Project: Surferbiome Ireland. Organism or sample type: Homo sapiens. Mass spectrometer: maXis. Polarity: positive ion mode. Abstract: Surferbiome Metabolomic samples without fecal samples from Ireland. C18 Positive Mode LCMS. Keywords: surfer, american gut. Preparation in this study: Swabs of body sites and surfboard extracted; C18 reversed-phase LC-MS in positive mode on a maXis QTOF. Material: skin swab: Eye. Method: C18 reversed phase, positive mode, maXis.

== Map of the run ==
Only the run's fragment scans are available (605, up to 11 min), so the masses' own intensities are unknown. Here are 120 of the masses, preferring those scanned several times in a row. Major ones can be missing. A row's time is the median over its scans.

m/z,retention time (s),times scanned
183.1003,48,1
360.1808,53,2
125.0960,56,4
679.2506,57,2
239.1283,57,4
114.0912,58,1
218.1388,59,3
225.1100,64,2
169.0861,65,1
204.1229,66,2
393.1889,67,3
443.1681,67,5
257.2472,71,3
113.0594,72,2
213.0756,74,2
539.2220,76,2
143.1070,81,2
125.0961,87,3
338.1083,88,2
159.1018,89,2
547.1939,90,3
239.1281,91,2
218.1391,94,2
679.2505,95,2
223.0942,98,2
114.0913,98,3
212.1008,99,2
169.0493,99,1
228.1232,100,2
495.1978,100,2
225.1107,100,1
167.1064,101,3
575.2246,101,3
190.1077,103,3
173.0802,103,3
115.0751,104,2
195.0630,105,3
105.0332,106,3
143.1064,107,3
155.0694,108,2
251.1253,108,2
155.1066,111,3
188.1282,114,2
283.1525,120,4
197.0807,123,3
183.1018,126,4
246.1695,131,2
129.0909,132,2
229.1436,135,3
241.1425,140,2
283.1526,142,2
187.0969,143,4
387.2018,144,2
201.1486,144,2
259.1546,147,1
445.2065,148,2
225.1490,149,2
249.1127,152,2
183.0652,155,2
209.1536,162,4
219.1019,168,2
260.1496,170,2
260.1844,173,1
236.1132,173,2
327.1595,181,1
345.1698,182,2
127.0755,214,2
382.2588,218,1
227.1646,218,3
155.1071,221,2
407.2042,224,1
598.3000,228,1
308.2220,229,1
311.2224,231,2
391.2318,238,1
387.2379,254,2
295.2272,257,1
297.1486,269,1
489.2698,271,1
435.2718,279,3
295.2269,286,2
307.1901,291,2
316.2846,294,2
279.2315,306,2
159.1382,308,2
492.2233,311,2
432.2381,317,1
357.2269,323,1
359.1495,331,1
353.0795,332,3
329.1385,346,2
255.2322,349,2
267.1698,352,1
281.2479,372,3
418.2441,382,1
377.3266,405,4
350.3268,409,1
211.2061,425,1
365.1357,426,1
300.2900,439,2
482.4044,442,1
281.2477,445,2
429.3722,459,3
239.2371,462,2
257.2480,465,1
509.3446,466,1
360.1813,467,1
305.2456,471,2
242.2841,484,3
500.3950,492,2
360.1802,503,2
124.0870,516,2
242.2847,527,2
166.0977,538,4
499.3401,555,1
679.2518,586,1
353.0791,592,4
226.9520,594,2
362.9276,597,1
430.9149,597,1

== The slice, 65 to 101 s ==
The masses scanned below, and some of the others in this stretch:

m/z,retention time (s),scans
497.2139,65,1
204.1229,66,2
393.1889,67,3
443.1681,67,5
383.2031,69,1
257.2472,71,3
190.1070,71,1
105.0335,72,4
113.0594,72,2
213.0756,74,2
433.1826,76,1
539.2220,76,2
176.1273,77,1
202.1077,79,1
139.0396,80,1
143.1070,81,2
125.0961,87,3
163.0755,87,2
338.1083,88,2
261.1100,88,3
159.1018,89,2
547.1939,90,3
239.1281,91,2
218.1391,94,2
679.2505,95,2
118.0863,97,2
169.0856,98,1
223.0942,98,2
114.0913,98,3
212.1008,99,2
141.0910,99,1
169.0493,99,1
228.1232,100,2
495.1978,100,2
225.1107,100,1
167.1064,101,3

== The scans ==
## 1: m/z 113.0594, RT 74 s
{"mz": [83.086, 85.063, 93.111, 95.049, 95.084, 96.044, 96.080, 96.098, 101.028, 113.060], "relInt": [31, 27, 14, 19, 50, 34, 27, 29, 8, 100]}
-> Best ion formula, uncertain: C6H9O2+. This scan alone may not settle the call.

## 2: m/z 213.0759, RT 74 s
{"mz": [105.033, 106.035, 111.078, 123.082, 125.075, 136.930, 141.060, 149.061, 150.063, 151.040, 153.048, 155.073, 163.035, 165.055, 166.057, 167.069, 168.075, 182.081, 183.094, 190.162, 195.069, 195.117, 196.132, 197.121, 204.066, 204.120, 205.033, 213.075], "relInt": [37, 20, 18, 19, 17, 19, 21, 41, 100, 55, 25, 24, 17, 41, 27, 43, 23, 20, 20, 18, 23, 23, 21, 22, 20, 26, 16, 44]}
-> Best ion formula, uncertain: C10H13O5+. Some main peaks are unassigned, so the spectrum may be mixed.

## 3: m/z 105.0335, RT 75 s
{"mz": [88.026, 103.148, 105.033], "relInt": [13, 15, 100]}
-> Best ion formula, uncertain: C7H5O+. Possibly formed in the source.

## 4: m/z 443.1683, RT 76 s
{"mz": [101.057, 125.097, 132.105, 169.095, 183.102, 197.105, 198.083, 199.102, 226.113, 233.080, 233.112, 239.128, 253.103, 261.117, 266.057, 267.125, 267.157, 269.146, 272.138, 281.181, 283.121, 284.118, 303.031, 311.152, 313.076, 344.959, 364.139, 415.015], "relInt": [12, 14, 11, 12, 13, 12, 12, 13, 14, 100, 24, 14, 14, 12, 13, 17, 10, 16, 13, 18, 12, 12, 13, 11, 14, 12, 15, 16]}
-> Best ion formula, uncertain: C22H28NaO8+. This scan alone may not settle the call.

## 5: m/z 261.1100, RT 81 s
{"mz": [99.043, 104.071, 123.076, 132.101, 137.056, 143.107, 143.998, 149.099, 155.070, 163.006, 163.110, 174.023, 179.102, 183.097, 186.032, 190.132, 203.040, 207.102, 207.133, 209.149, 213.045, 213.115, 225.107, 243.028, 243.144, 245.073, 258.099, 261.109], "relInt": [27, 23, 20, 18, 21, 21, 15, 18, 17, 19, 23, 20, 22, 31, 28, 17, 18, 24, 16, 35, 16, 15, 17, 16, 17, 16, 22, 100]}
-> Best ion formula, uncertain: C13H18NaO4+. This scan alone may not settle the call. Some main peaks are unassigned, so the spectrum may be mixed.

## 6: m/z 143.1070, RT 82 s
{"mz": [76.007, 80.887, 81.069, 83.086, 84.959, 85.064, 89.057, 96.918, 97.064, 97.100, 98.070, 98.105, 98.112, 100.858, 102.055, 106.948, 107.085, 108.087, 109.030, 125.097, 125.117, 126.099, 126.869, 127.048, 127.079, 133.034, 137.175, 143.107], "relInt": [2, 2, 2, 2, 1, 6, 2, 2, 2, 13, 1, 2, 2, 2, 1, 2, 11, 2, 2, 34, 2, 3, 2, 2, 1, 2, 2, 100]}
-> The ion is C8H15O2+. This scan alone may not settle the call.
Peak assignments:
  143.107 precursor
  125.097 C8H13O+ (H2O lost)
  107.085 C8H11+ (2 H2O lost)
  97.100 C7H13+ (CH2O2 lost)
  97.064 C6H9O+ (C2H6O lost)
  85.064 C5H9O+ (C3H6O lost)
  83.086 C6H11+ (C2H4O2 lost)
  81.069 C6H9+ (C2H6O2 lost)
Candidates for C8H14O2 [M+H]+, with the chance of each:
  0.21 CCCC1CCCC(=O)O1
  0.11 gamma-Octanolactone, CCCCC1CCC(=O)O1
  0.68 something else

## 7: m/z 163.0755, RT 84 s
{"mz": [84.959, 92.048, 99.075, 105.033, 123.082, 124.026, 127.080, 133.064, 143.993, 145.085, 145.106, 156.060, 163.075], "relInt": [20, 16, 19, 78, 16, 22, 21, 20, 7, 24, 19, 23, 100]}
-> The ion is C10H11O2+. Possibly formed in the source.

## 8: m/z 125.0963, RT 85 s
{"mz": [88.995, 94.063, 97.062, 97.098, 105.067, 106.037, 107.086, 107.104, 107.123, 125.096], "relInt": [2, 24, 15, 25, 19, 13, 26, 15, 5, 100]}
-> The ion is C8H13O+.

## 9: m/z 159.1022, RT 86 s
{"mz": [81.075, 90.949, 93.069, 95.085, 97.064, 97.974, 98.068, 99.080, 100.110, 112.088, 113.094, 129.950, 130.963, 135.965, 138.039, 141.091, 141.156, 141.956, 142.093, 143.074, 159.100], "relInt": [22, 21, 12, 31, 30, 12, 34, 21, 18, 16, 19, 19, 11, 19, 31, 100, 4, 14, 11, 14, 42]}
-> The ion is C8H15O3+.

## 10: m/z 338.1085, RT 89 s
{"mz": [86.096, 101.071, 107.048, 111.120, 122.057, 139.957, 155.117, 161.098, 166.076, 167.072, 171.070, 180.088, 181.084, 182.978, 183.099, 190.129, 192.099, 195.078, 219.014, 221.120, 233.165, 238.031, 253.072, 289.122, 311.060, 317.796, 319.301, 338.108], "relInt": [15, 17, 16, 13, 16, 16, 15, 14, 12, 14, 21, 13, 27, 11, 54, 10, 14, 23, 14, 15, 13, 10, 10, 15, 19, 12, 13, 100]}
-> By mass alone: 101.071 C4H9N2O+, 86.096 C5H12N+. Possible markers: 86.096 (leucine or isoleucine immonium). No formula scored well. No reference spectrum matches.

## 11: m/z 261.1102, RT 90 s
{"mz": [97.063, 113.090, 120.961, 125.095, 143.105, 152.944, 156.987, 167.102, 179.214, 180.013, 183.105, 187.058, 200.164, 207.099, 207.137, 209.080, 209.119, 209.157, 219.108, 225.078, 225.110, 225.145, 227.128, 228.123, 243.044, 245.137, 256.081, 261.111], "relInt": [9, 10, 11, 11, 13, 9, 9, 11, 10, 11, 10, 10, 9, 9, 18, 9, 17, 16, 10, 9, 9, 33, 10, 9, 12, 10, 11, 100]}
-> Best ion formula, uncertain: C13H18NaO4+. This scan alone may not settle the call.

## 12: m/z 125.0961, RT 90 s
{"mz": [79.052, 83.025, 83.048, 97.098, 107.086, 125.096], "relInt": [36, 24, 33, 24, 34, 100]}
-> Likely formula C8H12O ([M+H]+, ion C8H13O+).

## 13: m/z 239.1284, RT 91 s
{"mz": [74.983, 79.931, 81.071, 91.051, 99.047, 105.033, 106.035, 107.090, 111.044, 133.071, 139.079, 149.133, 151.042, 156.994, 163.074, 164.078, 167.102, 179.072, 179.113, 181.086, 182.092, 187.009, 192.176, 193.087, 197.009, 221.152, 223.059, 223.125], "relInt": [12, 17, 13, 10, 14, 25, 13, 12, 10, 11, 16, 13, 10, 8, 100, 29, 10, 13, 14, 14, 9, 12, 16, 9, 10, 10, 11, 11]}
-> Likely formula C13H18O4 ([M+H]+, ion C13H19O4+).

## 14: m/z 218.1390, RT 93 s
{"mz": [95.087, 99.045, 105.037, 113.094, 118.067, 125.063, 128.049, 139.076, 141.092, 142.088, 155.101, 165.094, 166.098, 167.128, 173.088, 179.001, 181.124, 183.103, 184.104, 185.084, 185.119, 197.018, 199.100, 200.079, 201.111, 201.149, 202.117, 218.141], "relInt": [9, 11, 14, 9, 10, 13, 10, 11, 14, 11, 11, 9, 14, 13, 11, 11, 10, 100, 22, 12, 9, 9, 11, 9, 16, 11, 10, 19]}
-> The ion is C10H20NO4+.

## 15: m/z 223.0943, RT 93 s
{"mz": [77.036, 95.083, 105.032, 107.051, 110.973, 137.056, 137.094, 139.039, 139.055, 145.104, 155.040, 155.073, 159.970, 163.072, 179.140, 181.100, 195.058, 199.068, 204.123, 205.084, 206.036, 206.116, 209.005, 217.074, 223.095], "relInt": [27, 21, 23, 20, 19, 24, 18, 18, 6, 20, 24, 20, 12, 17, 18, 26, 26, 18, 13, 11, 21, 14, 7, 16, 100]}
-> Best ion formula, uncertain: C10H16NaO4+.

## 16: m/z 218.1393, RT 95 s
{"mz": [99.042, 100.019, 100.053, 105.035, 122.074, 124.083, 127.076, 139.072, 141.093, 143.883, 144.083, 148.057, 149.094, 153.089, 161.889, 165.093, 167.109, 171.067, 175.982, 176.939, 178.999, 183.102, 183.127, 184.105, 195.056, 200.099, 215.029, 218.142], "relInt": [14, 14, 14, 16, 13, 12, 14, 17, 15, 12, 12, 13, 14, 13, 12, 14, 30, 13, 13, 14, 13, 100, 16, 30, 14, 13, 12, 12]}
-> The ion is C10H20NO4+. Some main peaks are unassigned, so the spectrum may be mixed.

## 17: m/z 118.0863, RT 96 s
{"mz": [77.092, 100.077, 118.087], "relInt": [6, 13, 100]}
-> The ion is C5H12NO2+. This scan alone may not settle the call.
Peak assignments:
  118.087 precursor
  100.077 C5H10NO+ (H2O lost)

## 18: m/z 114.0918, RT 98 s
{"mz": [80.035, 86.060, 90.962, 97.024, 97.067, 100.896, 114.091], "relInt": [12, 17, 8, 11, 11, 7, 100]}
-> Likely formula C6H11NO ([M+H]+, ion C6H12NO+).

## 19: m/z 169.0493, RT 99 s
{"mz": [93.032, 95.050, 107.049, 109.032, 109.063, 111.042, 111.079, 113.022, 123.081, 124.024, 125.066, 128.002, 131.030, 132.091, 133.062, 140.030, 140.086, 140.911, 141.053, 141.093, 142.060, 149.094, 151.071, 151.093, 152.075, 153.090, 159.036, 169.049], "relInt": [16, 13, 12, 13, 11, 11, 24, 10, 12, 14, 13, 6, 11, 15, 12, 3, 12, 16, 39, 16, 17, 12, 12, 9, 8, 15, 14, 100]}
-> Best ion formula, uncertain: C8H9O4+. Some main peaks are unassigned, so the spectrum may be mixed.

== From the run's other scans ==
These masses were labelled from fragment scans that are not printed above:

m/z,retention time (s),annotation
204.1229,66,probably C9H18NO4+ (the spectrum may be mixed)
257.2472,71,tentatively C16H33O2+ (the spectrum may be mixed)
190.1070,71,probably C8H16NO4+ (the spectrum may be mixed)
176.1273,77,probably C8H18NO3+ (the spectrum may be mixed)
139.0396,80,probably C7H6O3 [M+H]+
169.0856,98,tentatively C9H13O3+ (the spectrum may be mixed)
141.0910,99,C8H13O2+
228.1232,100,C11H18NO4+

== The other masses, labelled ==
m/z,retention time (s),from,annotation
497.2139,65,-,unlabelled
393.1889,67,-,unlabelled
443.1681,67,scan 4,tentatively C22H28NaO8+
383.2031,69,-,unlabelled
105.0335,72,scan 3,tentatively C7H5O+
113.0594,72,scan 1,tentatively C6H9O2+
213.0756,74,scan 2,tentatively C10H13O5+ (the spectrum may be mixed)
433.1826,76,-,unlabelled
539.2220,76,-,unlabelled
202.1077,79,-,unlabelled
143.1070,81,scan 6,probably C8H15O2+
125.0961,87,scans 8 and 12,probably C8H12O [M+H]+
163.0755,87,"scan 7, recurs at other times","probably C10H11O2+ (perhaps background, or a peak's tail)"
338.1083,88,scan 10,unlabelled
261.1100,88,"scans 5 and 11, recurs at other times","tentatively C13H18NaO4+ (the spectrum may be mixed) (perhaps background, or a peak's tail)"
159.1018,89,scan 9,probably C8H15O3+
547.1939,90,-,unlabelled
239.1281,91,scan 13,probably C13H18O4 [M+H]+
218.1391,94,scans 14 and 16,probably C10H20NO4+
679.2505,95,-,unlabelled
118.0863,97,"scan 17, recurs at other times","probably C5H12NO2+ (perhaps background, or a peak's tail)"
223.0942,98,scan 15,tentatively C10H16NaO4+
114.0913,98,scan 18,probably C6H11NO [M+H]+
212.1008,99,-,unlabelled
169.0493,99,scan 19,tentatively C8H9O4+ (the spectrum may be mixed)
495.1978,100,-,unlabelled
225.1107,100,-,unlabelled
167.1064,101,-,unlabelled